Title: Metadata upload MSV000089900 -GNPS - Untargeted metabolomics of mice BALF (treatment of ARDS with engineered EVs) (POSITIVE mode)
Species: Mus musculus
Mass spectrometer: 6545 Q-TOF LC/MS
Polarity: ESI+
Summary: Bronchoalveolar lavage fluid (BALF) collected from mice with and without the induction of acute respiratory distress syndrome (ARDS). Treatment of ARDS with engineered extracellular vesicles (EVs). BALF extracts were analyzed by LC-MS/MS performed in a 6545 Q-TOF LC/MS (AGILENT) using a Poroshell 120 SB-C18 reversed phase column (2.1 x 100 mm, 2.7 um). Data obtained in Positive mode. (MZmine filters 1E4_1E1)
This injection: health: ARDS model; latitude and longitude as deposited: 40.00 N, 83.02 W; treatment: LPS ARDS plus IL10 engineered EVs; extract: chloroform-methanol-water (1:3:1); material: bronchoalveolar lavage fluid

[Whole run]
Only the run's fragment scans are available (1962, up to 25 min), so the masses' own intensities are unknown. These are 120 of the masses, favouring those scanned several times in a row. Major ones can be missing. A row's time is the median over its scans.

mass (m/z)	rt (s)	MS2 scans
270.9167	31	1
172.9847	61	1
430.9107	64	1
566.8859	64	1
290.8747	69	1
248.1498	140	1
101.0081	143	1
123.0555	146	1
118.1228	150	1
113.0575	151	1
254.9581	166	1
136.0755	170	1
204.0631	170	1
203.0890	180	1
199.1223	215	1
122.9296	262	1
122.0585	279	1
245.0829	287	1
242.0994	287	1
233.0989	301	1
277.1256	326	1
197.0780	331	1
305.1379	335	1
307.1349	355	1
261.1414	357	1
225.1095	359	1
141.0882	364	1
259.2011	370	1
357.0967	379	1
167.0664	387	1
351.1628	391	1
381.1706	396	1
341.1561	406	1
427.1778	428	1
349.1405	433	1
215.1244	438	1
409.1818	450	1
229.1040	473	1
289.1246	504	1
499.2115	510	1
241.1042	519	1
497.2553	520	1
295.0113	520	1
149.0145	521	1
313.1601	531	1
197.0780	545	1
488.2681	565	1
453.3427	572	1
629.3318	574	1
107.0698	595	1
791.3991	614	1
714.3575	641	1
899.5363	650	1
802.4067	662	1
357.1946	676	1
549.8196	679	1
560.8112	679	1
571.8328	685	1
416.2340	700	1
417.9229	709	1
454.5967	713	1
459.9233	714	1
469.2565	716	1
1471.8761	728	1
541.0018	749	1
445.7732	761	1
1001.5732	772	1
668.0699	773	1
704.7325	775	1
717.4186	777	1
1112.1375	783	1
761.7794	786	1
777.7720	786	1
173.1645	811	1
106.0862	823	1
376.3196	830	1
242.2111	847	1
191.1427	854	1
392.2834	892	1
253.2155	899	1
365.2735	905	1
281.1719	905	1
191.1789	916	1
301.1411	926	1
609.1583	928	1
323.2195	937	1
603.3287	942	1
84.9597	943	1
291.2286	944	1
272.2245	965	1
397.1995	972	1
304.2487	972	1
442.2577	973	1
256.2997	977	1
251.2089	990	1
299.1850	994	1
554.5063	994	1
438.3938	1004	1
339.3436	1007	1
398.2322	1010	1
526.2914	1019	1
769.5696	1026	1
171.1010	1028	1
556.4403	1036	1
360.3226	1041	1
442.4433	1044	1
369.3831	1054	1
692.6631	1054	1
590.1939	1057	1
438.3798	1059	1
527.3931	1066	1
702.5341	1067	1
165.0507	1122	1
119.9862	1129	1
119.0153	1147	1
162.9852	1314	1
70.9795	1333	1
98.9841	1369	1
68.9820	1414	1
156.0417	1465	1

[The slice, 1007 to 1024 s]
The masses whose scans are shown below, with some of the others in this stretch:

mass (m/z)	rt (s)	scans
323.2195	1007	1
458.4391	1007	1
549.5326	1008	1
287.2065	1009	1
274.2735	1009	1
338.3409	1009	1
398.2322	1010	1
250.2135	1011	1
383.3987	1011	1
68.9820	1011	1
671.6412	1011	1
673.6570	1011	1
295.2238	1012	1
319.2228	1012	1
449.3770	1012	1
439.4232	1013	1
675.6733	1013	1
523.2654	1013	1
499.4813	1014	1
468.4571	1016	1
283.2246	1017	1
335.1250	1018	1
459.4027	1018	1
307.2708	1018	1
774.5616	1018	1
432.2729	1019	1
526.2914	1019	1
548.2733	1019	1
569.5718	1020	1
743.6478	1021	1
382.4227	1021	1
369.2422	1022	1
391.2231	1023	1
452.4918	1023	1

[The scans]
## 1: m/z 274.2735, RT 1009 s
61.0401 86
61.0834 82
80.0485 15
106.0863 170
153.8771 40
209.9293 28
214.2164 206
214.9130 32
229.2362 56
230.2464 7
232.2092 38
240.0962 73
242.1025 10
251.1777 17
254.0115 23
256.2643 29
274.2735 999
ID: C16H36NO2+; most likely C16H35NO2 as [M+H]+. No structure assigned.

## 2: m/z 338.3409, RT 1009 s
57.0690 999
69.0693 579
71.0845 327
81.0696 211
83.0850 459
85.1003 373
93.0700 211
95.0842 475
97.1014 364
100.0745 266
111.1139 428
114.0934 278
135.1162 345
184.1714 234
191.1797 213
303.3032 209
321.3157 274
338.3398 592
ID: C22H44NO+; most likely C22H43NO as [M+H]+. No structure assigned. Class: Fatty Acyls.
Peak assignments: 338.3398 C22H44NO+ precursor; 321.3157 C22H41O+; 303.3032 C22H39+; 135.1162 C10H15+; 100.0745 C5H10NO+; 97.1014 C7H13+; 95.0842 C7H11+; 93.0700 C7H9+; 85.1003 C6H13+; 83.0850 C6H11+; 81.0696 C6H9+; 71.0845 C5H11+; 69.0693 C5H9+; 57.0690 C4H9+

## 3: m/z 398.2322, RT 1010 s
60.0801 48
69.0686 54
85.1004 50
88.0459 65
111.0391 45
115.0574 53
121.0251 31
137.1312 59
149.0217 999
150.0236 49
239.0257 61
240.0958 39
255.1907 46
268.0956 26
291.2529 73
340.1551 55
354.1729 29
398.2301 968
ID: Ion formula C24H32NO4+; adduct and structure open. Class: Benzene and substituted derivatives.
Peak assignments: 398.2301 C24H32NO4+ precursor; 340.1551 C20H22NO4+; 149.0217 C8H5O3+; 137.1312 C10H17+; 85.1004 C6H13+; 69.0686 C5H9+; 60.0801 C3H10N+

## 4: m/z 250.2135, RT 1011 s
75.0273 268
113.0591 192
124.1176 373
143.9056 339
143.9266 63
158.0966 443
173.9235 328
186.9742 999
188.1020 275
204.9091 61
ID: Ion formula C14H29NNaO+; adduct and structure open. This ion alone may not settle the call. Some main peaks are unassigned, so the spectrum may be mixed.

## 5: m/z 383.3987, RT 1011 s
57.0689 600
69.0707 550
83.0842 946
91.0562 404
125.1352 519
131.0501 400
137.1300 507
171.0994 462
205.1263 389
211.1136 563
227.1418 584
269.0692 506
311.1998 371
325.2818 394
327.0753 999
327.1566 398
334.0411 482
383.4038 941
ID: No annotation.

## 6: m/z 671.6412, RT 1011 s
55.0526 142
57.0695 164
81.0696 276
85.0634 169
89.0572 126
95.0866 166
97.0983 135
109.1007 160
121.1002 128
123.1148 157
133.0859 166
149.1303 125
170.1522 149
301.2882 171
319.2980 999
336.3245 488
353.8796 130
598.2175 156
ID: Ion formula probably C44H83N2O2+. This ion alone may not settle the call.
Peak assignments: 336.3245 C22H42NO+; 319.2980 C22H39O+; 301.2882 C22H37+; 170.1522 C10H20NO+; 149.1303 C11H17+; 123.1148 C9H15+; 121.1002 C9H13+; 109.1007 C8H13+; 85.0634 C5H9O+; 81.0696 C6H9+; 57.0695 C4H9+; 55.0526 C4H7+

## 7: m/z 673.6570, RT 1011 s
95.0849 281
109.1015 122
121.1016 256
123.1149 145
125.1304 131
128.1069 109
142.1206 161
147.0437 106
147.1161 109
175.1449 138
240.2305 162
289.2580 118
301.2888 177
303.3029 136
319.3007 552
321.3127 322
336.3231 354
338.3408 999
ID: Candidate ion formulas, none certain: C44H85N2O2+ 0.24.

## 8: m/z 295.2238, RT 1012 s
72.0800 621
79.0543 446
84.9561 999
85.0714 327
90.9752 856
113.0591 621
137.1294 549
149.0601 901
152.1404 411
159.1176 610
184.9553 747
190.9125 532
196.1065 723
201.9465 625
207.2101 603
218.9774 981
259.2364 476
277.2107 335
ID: Precursor loses H2O to 277.2107.

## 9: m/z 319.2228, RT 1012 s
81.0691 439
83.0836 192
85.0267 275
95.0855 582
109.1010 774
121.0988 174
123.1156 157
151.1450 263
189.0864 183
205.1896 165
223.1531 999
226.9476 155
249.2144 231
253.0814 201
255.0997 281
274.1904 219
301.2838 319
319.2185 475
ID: Ion formula probably C18H32NaO3+. This ion alone may not settle the call.

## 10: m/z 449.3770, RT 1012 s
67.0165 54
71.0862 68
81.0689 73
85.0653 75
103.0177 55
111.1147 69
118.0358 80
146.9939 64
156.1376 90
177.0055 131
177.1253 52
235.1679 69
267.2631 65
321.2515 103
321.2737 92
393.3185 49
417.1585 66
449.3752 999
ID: No confident match or formula.

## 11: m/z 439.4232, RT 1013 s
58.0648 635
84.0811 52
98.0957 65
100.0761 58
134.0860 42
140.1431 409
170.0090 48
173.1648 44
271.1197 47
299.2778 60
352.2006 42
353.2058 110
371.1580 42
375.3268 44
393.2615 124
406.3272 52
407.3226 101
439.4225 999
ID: Candidate ion formulas, none certain: C27H55N2O2+ 0.17.

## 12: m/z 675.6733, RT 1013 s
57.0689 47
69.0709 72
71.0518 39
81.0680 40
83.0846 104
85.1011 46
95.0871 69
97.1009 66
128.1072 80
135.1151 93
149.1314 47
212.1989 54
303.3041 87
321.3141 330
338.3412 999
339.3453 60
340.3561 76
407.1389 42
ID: Elutes with scan 2, and the two masses fit one molecule, C22H43NO, as [M+H]+ there and [2M+H]+ here. Likely the lipid FA 22:1 amide (C22H43NO, [2M+H]+). This ion alone may not settle the call.
Peak assignments: 340.3561 C22H46NO+; 338.3412 C22H44NO+; 321.3141 C22H41O+; 303.3041 C22H39+; 212.1989 C13H26NO+; 149.1314 C11H17+; 135.1151 C10H15+; 128.1072 C7H14NO+; 97.1009 C7H13+; 85.1011 C6H13+; 83.0846 C6H11+; 69.0709 C5H9+; 57.0689 C4H9+

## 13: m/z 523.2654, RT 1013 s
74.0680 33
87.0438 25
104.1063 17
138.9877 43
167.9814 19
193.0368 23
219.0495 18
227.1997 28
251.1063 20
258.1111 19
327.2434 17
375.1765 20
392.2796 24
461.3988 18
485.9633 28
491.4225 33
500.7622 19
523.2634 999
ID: Not annotated.

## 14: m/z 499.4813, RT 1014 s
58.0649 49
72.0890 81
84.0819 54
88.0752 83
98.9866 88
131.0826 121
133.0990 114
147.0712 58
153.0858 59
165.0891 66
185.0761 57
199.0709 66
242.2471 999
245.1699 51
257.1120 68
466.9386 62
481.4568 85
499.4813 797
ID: Candidate ion formulas, none certain: C30H63N2O3+ 0.16.

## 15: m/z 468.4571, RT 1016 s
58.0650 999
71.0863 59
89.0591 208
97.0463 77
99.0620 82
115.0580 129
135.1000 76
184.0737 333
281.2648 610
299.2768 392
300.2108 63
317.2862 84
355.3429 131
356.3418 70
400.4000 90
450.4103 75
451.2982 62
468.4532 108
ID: Unassigned.

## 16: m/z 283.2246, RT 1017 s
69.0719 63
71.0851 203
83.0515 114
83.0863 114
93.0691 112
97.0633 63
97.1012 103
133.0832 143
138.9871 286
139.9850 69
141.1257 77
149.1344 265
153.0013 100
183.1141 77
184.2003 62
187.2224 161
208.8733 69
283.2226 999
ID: Ion formula C17H31O3+; adduct and structure open. This scan alone may not settle the call.

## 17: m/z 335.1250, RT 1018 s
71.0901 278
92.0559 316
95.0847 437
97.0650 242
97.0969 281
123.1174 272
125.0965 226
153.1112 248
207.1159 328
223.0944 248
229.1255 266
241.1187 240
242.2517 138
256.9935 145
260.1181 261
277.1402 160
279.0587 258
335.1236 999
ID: Unknown.

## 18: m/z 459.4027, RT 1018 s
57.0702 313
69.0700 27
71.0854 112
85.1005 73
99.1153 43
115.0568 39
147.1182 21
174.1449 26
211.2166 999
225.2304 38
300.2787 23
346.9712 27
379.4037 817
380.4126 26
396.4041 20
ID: No annotation.

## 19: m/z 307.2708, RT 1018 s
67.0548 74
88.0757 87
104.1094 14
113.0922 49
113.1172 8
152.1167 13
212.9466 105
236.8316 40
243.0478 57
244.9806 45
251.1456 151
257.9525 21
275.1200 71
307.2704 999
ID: Ion formula C17H36N2NaO+; adduct and structure open. This ion alone may not settle the call.

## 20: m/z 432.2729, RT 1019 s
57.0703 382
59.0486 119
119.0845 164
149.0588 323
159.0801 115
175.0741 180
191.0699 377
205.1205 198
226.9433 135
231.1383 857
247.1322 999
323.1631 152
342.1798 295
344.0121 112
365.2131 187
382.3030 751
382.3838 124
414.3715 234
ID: Ion formula probably C25H38NO5+.
Peak assignments: 247.1322 C15H19O3+; 231.1383 C15H19O2+; 205.1205 C13H17O2+; 191.0699 C11H11O3+; 175.0741 C11H11O2+; 159.0801 C11H11O+; 149.0588 C9H9O2+; 119.0845 C9H11+; 59.0486 C3H7O+; 57.0703 C4H9+

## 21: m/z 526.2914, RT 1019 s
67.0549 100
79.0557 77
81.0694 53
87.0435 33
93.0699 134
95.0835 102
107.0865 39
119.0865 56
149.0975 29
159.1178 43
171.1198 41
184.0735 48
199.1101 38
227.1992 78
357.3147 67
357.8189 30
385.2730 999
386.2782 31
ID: LPE 22:6, C27H44NO7P, [M+H]+; lysophosphatidylethanolamine by its class-specific fragments. The chain is known only by its carbons and double bonds.
Peak assignments: 385.2730 C25H37O3+; 357.3147 C25H41O+; 227.1992 C14H27O2+; 93.0699 C7H9+; 81.0694 C6H9+; 67.0549 C5H7+

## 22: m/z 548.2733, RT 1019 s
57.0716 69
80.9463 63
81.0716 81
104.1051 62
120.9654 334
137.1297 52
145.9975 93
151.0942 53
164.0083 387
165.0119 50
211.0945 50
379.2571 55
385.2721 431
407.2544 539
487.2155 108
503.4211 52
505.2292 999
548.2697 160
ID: Comes out with scan 21, and the two masses fit one molecule, C27H44NO7P, as [M+H]+ there and [M+Na]+ here. Tentatively the lipid LPE 22:6 (C27H44NO7P, [M+Na]+).
Peak assignments: 548.2697 C27H44NNaO7P+ precursor; 505.2292 C25H39NaO7P+; 487.2155 C25H37NaO6P+; 164.0083 C2H8NNaO4P+; 145.9975 C2H6NNaO3P+; 104.1051 C5H14NO+

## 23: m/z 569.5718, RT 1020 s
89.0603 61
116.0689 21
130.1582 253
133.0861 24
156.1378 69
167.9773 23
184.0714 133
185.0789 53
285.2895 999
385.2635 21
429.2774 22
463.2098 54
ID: Tentatively 1,1,3,3-Tetrabutylurea, CCCCN(CCCC)C(O)=[N+](CCCC)CCCC (C17H36N2O, [2M+H]+). This ion alone may not settle the call.
Peak assignments: 285.2895 C17H37N2O+; 156.1378 C9H18NO+; 130.1582 C8H20N+

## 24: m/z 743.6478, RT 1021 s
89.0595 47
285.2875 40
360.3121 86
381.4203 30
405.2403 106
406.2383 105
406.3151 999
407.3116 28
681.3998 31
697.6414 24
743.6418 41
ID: Candidate ion formulas, none certain: C43H87N2O7+ 0.25.

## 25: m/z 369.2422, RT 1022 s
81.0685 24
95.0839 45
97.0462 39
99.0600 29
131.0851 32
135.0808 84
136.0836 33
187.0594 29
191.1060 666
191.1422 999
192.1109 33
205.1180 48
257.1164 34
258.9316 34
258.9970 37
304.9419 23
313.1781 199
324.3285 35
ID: C24H33O3+; most likely C24H32O3 as [M+H]+. No structure assigned.
Peak assignments: 313.1781 C20H25O3+; 191.1422 C13H19O+; 191.1060 C12H15O2+; 135.0808 C9H11O+; 95.0839 C7H11+

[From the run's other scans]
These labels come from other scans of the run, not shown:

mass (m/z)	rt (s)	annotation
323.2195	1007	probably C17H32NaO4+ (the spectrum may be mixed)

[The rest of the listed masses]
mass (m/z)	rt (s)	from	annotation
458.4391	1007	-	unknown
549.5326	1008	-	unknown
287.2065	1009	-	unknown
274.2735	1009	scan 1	probably C16H35NO2 [M+H]+
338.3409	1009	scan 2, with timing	probably [M+H]+ of the molecule that gives 675.6733 (likely FA 22:1 amide), usually a lab contaminant
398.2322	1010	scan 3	C24H32NO4+
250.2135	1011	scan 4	probably C14H29NNaO+ (the spectrum may be mixed)
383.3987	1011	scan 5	unknown
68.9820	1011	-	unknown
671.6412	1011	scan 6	tentatively C44H83N2O2+
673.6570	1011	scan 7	unknown
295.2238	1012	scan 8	unknown
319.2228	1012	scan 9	tentatively C18H32NaO3+
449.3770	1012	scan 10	unknown
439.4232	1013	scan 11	unknown
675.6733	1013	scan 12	likely FA 22:1 amide, C22H43NO [2M+H]+, usually a lab contaminant
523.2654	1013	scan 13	unknown
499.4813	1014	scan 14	unknown
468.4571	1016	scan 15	unknown
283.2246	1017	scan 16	probably C17H31O3+
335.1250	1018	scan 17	unknown
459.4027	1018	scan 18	unknown
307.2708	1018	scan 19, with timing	probably [M+Na]+ of the molecule that gives 569.5718 (tentatively 1,1,3,3-Tetrabutylurea), usually a lab contaminant
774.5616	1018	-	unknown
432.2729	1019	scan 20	tentatively C25H38NO5+
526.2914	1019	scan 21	LPE 22:6, C27H44NO7P [M+H]+
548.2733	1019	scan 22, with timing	probably [M+Na]+ of the molecule that gives 526.2914 (LPE 22:6)
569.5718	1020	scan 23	tentatively 1,1,3,3-Tetrabutylurea, C17H36N2O [2M+H]+, usually a lab contaminant
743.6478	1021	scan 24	unknown
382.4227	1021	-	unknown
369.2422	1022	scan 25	probably C24H32O3 [M+H]+
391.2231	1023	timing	probably [M+Na]+ of the molecule that gives 369.2422 (C24H32O3)
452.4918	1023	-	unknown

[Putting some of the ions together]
- At 1013 s, 2 masses probably come from one molecule, likely FA 22:1 amide (C22H43NO), usually a lab contaminant: 675.6733 [2M+H]+ and 338.3409 [M+H]+.
- At 1019 s, 2 masses probably come from one molecule, LPE 22:6 (C27H44NO7P): 526.2914 [M+H]+ and 548.2733 [M+Na]+.
- At 1020 s, 2 masses probably come from one molecule, tentatively 1,1,3,3-Tetrabutylurea (C17H36N2O), usually a lab contaminant: 569.5718 [2M+H]+ and 307.2708 [M+Na]+.
- At 1022 s, 2 masses probably come from one molecule, C24H32O3: 369.2422 [M+H]+ and 391.2231 [M+Na]+.